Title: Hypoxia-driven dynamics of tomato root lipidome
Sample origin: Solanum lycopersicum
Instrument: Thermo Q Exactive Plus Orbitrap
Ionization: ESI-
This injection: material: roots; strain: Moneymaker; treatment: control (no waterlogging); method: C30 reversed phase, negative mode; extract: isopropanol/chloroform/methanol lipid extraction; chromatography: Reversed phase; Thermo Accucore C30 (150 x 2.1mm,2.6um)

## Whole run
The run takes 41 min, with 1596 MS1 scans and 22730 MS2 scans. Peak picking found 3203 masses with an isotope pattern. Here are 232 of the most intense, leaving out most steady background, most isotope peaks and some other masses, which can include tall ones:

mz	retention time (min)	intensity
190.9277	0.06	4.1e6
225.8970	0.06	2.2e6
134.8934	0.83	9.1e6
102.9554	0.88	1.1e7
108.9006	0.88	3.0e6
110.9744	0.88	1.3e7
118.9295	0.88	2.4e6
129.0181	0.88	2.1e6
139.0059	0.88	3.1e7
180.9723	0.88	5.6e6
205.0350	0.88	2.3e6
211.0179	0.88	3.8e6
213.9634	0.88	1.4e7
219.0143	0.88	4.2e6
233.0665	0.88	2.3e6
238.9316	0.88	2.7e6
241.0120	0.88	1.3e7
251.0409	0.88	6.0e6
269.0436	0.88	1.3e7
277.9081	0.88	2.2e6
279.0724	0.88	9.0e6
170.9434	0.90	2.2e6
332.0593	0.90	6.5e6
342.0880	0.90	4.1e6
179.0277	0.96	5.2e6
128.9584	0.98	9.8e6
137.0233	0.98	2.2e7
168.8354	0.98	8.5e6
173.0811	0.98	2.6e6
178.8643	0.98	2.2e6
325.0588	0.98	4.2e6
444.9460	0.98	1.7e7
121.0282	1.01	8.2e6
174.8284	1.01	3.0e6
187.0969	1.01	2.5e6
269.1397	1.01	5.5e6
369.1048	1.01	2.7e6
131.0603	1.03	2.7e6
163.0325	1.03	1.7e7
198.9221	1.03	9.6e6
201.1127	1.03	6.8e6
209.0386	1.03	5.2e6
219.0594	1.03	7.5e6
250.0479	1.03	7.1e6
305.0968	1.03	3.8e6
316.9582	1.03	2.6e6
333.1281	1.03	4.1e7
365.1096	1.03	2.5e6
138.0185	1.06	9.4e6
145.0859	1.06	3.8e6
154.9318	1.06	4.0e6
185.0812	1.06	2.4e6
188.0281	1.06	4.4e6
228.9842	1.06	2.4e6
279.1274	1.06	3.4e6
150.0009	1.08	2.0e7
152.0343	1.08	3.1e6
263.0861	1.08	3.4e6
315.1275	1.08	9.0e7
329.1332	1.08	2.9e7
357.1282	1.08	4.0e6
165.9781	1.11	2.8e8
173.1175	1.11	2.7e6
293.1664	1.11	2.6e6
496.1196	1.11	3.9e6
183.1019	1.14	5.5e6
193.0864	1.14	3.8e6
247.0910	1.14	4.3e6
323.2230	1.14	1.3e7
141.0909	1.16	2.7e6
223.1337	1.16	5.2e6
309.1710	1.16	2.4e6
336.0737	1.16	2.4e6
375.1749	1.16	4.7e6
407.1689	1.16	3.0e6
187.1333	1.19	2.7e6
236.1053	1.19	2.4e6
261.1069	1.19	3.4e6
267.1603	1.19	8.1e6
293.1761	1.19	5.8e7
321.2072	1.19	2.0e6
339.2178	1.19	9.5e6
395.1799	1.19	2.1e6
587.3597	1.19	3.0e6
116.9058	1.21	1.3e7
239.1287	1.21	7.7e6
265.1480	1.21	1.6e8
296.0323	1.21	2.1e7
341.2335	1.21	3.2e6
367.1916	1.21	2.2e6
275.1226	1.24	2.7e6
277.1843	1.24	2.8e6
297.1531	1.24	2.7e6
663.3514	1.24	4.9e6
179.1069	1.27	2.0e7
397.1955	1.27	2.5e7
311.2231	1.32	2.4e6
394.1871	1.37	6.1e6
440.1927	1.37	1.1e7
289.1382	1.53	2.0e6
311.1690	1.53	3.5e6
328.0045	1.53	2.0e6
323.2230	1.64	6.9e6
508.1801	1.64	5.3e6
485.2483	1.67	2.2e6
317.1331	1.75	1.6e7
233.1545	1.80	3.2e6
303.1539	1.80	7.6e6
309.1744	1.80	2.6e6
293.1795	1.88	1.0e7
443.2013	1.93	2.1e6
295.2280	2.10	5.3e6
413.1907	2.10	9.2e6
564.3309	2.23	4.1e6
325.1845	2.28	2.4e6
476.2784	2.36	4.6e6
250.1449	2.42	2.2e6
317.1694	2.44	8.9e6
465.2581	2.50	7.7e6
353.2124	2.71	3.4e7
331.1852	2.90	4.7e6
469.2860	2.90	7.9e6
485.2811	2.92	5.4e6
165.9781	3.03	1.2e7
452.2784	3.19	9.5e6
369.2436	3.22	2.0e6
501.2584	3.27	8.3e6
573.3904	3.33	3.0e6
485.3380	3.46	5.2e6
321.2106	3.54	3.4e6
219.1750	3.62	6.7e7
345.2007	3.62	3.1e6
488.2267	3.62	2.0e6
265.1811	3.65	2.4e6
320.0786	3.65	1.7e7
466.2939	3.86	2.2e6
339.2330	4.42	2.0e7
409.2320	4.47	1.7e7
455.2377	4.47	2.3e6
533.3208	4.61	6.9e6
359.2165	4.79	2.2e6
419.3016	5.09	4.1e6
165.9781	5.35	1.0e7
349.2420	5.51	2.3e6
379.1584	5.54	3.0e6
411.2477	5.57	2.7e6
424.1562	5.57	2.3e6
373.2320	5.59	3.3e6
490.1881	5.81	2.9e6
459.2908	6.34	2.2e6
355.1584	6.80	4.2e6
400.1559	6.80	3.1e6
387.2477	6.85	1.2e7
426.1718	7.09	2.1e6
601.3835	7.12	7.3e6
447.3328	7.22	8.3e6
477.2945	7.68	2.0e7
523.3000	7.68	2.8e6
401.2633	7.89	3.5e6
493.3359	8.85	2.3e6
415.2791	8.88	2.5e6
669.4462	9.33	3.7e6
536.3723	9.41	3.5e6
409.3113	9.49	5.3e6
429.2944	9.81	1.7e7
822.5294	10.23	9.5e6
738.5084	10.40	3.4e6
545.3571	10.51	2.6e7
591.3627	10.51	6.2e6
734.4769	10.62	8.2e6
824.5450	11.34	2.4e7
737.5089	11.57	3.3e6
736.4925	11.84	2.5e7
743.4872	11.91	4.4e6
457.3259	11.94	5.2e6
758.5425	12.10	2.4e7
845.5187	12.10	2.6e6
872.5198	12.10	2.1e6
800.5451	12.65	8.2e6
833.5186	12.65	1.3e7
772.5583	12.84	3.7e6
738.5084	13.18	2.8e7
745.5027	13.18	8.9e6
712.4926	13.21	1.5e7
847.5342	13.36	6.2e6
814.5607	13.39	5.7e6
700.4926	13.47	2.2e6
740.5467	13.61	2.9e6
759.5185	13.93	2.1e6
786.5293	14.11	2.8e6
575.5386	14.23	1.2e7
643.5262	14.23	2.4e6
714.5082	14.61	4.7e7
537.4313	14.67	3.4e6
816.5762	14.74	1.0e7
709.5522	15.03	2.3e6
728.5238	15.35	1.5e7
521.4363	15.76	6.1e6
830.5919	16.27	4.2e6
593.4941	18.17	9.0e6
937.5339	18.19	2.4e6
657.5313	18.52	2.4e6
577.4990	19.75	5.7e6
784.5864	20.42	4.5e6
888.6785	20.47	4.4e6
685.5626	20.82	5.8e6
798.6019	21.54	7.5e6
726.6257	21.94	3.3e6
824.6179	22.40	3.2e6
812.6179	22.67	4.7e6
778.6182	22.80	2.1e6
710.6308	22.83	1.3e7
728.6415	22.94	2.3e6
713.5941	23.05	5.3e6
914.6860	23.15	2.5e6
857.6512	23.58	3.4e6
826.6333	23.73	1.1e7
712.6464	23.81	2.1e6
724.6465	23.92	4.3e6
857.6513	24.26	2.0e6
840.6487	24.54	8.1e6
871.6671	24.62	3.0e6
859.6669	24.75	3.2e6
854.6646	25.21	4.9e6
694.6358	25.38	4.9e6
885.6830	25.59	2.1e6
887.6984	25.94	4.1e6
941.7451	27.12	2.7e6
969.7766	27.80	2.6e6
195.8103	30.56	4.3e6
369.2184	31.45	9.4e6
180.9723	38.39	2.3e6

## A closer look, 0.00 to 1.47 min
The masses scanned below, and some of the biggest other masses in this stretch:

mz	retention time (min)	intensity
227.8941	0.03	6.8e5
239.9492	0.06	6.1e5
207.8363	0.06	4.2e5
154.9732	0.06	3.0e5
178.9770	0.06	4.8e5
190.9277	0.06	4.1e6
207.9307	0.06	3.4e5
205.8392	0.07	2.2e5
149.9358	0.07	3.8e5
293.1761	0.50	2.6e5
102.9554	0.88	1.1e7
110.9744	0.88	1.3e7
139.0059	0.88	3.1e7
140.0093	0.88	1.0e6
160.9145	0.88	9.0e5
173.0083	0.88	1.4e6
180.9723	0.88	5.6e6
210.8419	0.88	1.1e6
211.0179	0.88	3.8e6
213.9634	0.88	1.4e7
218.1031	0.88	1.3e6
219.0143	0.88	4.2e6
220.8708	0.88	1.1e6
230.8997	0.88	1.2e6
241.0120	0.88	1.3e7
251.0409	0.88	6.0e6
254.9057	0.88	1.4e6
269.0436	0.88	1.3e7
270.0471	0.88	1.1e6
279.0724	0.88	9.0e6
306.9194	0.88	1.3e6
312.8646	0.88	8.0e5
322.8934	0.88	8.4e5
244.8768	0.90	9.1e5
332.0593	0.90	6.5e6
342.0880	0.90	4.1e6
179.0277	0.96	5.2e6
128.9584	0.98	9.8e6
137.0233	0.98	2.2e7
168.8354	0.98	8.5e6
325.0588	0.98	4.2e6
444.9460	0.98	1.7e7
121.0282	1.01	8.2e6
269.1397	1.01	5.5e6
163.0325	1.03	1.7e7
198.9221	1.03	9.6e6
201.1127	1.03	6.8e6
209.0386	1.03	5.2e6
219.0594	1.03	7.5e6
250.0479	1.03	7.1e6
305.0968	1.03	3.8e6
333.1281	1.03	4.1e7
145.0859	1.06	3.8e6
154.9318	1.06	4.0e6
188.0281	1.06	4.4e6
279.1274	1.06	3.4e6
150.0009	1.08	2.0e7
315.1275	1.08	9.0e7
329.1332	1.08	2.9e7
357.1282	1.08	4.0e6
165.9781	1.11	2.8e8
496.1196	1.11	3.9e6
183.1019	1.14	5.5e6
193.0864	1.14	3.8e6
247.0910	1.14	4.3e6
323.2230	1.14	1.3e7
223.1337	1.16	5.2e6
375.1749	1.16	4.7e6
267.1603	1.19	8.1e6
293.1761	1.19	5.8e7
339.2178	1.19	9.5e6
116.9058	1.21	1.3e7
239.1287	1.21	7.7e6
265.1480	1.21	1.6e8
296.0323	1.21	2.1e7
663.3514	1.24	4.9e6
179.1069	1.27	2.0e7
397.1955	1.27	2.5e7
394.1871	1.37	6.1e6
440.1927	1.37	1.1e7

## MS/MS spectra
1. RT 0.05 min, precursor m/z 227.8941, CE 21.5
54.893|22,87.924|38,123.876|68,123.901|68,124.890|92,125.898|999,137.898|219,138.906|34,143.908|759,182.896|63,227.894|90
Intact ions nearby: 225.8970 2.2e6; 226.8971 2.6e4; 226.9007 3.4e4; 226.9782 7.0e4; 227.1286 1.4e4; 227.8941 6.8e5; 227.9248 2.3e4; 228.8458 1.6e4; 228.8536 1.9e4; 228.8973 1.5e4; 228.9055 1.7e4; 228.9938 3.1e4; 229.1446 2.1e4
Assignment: Likely inorganic or metal-containing ion. (p = 0.80)

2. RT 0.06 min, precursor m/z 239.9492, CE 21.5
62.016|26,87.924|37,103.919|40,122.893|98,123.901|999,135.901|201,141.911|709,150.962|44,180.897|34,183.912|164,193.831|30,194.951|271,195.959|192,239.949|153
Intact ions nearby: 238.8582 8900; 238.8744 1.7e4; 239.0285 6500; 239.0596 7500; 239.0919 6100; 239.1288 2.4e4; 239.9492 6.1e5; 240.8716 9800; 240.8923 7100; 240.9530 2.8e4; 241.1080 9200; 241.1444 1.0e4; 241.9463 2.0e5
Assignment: Likely inorganic or metal-containing ion. (p = 0.80)

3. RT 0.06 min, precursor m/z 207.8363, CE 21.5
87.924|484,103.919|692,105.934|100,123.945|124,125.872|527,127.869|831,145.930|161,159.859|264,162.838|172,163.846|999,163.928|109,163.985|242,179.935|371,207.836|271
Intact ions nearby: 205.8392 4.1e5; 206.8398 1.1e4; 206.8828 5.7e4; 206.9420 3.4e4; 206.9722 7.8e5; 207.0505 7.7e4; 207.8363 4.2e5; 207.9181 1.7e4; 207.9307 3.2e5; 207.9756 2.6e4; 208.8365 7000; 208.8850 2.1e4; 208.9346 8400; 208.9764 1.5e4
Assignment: Likely inorganic or metal-containing ion. (p = 0.80)

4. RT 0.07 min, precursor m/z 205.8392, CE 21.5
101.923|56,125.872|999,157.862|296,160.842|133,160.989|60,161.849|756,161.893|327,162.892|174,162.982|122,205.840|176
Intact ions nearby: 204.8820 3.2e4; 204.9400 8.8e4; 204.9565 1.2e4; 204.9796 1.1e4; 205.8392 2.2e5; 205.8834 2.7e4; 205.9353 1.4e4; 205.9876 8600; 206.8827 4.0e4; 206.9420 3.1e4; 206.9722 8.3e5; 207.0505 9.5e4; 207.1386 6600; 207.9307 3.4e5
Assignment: Likely inorganic or metal-containing ion. (p = 0.80)

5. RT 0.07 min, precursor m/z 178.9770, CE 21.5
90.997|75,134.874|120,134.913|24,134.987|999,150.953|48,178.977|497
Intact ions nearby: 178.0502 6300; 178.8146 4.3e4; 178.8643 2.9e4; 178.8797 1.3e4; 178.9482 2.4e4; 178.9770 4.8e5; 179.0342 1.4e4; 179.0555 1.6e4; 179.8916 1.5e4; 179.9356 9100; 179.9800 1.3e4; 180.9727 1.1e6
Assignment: Likely inorganic or metal-containing ion. A better scan would help confirm this. (p = 0.78)

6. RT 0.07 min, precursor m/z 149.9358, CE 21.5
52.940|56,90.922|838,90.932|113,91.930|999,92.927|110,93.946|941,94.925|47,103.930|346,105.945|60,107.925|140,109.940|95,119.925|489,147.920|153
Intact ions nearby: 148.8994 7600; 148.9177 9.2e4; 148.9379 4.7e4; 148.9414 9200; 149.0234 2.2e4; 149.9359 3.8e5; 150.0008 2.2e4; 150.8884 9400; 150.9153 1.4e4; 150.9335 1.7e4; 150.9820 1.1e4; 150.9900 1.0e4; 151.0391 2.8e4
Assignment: Likely inorganic or metal-containing ion. (p = 0.80)

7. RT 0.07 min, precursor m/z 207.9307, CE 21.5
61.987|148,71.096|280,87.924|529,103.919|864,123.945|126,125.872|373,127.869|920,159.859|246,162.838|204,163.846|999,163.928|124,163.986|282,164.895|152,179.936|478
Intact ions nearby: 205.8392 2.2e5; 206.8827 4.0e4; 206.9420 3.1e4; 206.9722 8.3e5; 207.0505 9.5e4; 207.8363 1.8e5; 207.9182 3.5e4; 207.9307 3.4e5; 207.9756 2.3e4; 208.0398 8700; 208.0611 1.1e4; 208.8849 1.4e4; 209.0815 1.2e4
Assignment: Likely inorganic or metal-containing ion. (p = 0.80)

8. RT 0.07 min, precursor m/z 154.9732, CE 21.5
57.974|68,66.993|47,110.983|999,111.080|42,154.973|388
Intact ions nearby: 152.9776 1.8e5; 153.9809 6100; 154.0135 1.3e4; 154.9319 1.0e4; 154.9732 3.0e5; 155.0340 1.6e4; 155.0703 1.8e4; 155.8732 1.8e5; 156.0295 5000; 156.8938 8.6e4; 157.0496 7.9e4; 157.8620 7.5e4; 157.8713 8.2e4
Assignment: Likely inorganic or metal-containing ion. (p = 0.80)

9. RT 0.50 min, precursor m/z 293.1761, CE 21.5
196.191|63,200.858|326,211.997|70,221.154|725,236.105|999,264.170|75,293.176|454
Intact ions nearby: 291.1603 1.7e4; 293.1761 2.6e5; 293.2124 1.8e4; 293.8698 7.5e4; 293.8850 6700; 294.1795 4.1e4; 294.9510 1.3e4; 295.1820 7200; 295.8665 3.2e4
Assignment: Ion C17H25O4-, likely [M-H]- of C17H26O4; structure open. (p = 0.95).
Structure candidates for C17H26O4 [M-H]-, most likely first:
  CC(C)(C)C1=CC(O)(CCC(=O)O)C=C(C(C)(C)C)C1=O: 35%
  CCOC(=O)C1=CC(O)(C(C)(C)C)C(=O)C(C(C)(C)C)=C1: 4%
  (3,5-ditert-butyl-4-hydroxyphenyl) 3-hydroxypropanoate, CC(C)(C)c1cc(OC(=O)CCO)cc(C(C)(C)C)c1O: 4%
  other: 57%
Annotated peaks:
  293.176 = precursor
  236.105 = C13H16O4-•
  221.154 = C14H21O2-

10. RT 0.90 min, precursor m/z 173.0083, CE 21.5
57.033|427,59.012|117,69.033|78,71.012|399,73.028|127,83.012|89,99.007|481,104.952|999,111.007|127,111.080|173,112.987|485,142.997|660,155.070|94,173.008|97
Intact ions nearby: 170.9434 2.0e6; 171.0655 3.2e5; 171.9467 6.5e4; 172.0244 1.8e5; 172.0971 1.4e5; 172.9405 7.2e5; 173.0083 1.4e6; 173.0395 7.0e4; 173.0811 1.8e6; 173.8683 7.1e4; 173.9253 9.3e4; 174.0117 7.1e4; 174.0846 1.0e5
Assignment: Mass differences fit CH2O to 142.997, C2H4O2 to 112.987, C2H2O3 to 99.007. The spectrum may be mixed.

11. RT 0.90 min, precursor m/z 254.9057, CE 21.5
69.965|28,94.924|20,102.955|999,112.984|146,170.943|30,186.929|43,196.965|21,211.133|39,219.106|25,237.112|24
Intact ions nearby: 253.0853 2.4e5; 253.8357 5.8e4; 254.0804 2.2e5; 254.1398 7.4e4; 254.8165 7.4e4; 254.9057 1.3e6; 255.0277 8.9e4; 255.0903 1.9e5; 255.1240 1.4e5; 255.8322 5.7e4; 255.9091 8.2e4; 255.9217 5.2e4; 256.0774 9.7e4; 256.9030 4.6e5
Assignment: Likely inorganic or metal-containing ion. (p = 0.80)

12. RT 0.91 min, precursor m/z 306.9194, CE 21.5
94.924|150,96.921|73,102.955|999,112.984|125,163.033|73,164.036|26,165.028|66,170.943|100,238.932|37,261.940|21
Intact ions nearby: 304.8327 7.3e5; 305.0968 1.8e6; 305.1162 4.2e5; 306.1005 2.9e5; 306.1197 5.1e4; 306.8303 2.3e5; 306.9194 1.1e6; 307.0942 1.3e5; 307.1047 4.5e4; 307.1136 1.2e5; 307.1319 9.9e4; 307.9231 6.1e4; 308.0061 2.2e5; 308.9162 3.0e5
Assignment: Likely inorganic or metal-containing ion. (p = 0.80)

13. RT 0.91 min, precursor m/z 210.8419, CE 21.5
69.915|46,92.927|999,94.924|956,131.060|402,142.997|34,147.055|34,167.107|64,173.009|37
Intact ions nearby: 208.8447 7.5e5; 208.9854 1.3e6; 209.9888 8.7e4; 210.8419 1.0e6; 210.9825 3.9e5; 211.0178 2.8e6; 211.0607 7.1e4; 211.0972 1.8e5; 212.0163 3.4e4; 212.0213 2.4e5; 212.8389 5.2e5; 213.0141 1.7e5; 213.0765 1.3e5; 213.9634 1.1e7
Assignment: Likely inorganic or metal-containing ion. (p = 0.80) The spectrum may be mixed.

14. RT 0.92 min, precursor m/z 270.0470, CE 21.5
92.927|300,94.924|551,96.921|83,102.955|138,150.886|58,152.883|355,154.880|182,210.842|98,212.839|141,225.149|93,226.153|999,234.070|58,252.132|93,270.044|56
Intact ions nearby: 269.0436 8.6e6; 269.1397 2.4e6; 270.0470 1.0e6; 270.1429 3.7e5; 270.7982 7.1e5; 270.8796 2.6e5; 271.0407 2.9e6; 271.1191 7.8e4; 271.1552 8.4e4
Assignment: Likely inorganic or metal-containing ion. (p = 0.80)

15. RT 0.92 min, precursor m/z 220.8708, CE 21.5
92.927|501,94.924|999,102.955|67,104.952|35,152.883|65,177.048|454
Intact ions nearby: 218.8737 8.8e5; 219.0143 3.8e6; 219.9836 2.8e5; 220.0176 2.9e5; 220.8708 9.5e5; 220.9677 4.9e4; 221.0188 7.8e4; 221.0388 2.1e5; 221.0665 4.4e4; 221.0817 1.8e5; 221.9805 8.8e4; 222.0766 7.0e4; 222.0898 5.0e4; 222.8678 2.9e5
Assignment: Likely inorganic or metal-containing ion. (p = 0.80)

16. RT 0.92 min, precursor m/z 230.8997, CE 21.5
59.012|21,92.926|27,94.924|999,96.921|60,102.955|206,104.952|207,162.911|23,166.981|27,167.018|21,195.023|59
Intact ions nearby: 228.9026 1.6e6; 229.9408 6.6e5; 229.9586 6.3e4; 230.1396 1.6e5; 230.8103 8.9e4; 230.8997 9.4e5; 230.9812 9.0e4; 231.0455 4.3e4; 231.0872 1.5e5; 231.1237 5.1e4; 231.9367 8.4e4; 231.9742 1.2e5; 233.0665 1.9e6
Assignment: Likely inorganic or metal-containing ion. (p = 0.80)

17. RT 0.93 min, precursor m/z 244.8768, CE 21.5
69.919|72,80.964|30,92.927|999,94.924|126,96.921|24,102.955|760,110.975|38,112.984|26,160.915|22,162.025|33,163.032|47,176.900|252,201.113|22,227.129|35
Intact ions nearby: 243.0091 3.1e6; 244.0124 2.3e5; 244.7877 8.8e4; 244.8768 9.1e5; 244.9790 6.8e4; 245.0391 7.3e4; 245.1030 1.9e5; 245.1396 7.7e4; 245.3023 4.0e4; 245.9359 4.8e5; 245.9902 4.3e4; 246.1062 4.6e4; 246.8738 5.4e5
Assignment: Likely inorganic or metal-containing ion. (p = 0.80)

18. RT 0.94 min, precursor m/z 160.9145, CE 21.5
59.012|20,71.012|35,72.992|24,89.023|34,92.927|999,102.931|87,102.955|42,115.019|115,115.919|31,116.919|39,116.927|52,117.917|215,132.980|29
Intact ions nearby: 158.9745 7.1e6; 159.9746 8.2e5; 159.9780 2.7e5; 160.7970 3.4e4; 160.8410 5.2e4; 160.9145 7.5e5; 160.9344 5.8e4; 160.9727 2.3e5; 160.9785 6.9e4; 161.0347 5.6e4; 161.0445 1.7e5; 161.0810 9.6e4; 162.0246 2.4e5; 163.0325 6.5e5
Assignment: Likely inorganic or metal-containing ion. (p = 0.80) The spectrum may be mixed.

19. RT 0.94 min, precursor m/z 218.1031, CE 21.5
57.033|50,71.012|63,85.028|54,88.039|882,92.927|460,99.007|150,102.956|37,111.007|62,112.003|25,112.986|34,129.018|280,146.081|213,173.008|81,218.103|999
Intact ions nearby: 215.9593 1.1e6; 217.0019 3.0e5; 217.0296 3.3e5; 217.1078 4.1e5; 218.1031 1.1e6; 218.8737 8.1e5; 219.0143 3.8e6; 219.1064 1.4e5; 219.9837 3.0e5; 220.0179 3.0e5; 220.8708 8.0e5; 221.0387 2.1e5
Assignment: The ion is C9H16NO5-.

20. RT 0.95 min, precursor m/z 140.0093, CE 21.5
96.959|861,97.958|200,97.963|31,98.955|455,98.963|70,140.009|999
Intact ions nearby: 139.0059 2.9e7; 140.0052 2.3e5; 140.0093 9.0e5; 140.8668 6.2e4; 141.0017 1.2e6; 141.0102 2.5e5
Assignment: Likely inorganic or metal-containing ion. (p = 0.80)

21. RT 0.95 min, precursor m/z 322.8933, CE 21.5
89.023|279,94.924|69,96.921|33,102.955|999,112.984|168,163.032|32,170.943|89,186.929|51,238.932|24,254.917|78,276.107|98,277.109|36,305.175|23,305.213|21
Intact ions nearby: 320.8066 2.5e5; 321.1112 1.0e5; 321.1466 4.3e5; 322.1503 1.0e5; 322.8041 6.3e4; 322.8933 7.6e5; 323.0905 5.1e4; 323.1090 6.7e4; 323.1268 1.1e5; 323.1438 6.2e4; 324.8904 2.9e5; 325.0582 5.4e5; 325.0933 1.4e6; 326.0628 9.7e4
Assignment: Likely inorganic or metal-containing ion. (p = 0.80)

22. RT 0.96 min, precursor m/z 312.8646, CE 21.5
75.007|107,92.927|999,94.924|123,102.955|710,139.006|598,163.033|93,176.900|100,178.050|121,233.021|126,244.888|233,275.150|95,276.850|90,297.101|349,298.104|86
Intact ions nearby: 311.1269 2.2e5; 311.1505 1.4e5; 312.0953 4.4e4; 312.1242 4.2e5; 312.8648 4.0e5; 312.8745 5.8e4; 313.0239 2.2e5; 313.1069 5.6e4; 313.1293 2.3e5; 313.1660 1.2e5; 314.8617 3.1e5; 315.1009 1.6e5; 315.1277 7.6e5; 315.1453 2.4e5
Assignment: Likely inorganic or metal-containing ion. A better scan would help confirm this. (p = 0.78) The spectrum may be mixed.

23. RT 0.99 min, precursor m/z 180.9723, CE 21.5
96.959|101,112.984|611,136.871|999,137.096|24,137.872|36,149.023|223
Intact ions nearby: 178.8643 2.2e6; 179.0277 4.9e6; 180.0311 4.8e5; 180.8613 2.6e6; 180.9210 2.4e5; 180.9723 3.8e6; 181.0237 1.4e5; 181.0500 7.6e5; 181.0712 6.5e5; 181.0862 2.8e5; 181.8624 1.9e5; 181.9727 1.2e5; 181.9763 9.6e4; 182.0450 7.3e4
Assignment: Likely inorganic or metal-containing ion. (p = 0.80) The spectrum may be mixed.

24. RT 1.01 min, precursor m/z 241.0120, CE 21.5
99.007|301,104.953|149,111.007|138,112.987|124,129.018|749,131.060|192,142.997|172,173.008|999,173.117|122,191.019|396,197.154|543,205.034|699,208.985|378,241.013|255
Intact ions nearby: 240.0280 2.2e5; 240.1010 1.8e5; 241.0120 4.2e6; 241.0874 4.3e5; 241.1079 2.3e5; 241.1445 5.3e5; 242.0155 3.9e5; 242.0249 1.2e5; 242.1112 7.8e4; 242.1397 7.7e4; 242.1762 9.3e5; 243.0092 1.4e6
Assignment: Best ion formula, uncertain: C7H10ClO7-. This ion alone may not settle the call.

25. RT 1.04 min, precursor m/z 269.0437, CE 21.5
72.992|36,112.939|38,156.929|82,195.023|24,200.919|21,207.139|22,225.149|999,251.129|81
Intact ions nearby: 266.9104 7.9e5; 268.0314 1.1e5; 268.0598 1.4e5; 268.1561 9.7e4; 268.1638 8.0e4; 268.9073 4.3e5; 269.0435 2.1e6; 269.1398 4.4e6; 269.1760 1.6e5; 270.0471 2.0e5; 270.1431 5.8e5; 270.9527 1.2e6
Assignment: Best ion formula, uncertain: C9H14ClO7-. This ion alone may not settle the call. Some main peaks are unassigned, so the spectrum may be mixed. The spectrum may be mixed.

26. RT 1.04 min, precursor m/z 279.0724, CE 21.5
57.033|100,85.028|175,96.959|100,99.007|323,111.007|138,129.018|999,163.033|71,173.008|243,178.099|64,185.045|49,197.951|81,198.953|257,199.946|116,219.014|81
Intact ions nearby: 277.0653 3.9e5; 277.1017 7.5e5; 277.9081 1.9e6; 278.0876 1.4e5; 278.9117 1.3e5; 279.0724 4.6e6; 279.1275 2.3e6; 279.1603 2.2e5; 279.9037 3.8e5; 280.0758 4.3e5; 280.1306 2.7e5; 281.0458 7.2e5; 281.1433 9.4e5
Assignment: Appears at about the same time as scan 25, and the two masses fit one molecule, C9H14O7, as [M+Cl]- there and [M+HCOO]- here. So this ion is probably C10H15O9-.

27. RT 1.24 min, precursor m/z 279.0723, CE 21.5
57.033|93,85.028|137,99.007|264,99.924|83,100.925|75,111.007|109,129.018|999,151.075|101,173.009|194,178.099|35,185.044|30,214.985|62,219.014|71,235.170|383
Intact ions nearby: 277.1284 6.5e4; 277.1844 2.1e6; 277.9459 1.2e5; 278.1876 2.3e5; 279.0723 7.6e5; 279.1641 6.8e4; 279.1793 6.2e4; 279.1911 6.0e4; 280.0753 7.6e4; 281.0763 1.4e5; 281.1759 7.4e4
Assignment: This mass peaks at the same time as that of scan 25, and the two masses fit one molecule, C9H14O7, as [M+Cl]- there and [M+HCOO]- here. So this ion is probably C10H15O9-.

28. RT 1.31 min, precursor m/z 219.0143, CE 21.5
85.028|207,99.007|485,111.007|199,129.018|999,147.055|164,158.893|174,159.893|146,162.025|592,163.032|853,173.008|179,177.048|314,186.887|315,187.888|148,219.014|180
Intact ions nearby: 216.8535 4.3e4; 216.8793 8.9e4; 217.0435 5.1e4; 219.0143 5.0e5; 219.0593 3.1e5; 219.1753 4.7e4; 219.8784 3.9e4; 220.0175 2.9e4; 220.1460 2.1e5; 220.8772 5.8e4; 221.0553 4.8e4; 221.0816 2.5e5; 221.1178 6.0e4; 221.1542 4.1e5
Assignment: The ion is C7H7O8-. A better scan would help confirm this.

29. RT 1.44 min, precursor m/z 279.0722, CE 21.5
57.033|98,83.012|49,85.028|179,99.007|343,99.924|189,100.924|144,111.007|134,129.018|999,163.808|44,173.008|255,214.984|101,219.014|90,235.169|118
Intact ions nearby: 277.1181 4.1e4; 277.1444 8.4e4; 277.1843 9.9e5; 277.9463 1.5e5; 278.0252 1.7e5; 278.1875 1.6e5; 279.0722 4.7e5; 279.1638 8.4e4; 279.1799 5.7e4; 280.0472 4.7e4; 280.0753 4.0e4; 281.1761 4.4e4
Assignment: This mass peaks at the same time as that of scan 25, and the two masses fit one molecule, C9H14O7, as [M+Cl]- there and [M+HCOO]- here. That would make the ion C10H15O9-.

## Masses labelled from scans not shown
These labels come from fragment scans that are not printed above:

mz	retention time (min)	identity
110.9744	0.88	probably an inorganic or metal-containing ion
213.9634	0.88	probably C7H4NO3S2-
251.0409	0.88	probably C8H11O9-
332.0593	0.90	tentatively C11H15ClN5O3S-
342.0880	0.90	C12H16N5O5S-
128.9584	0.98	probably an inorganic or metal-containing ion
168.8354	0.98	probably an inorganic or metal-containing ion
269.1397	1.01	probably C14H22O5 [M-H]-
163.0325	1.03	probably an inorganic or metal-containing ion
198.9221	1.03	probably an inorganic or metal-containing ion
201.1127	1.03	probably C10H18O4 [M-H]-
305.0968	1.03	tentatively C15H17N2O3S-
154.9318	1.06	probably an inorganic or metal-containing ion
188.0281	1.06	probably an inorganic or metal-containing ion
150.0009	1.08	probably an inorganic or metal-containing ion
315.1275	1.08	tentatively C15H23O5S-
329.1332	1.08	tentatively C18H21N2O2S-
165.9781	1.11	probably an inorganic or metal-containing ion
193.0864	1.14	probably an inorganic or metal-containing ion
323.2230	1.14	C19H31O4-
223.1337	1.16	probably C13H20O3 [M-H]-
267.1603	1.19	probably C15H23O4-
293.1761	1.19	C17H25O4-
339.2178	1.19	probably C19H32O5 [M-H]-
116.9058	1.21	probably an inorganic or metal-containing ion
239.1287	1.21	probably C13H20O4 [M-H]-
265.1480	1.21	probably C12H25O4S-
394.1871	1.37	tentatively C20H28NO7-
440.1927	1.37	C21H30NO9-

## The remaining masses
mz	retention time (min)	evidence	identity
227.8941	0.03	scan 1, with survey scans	probably an isotope peak of 225.8970
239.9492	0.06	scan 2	probably an inorganic or metal-containing ion
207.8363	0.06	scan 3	probably an inorganic or metal-containing ion
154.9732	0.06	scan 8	probably an inorganic or metal-containing ion
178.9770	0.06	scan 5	probably an inorganic or metal-containing ion
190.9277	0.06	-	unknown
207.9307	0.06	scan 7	probably an inorganic or metal-containing ion
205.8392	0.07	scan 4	probably an inorganic or metal-containing ion
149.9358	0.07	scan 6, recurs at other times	probably an inorganic or metal-containing ion (perhaps background, or a peak's tail)
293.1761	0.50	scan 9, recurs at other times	probably C17H26O4 [M-H]- (perhaps background, or a peak's tail)
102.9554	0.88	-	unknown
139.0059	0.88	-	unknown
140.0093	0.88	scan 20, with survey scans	probably an isotope peak of 139.0059
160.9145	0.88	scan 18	probably an inorganic or metal-containing ion
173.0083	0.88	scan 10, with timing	probably an in-source fragment of the molecule that gives 241.0120 (tentatively C7H10ClO7-)
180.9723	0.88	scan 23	probably an inorganic or metal-containing ion
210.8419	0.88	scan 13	probably an inorganic or metal-containing ion
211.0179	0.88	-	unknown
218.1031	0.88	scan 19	probably C9H16NO5-
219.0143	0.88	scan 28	probably C7H7O8-
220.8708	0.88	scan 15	probably an inorganic or metal-containing ion
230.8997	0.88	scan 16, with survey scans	probably an isotope peak of 228.9027
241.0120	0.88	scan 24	tentatively C7H10ClO7-
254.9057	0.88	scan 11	probably an inorganic or metal-containing ion
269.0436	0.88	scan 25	tentatively C9H14ClO7- (the spectrum may be mixed)
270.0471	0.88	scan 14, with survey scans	probably an isotope peak of 269.0436
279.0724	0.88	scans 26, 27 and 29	probably C10H15O9-
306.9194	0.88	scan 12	probably an inorganic or metal-containing ion
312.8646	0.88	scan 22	probably an inorganic or metal-containing ion
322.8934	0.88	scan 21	probably an inorganic or metal-containing ion
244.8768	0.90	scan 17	probably an inorganic or metal-containing ion
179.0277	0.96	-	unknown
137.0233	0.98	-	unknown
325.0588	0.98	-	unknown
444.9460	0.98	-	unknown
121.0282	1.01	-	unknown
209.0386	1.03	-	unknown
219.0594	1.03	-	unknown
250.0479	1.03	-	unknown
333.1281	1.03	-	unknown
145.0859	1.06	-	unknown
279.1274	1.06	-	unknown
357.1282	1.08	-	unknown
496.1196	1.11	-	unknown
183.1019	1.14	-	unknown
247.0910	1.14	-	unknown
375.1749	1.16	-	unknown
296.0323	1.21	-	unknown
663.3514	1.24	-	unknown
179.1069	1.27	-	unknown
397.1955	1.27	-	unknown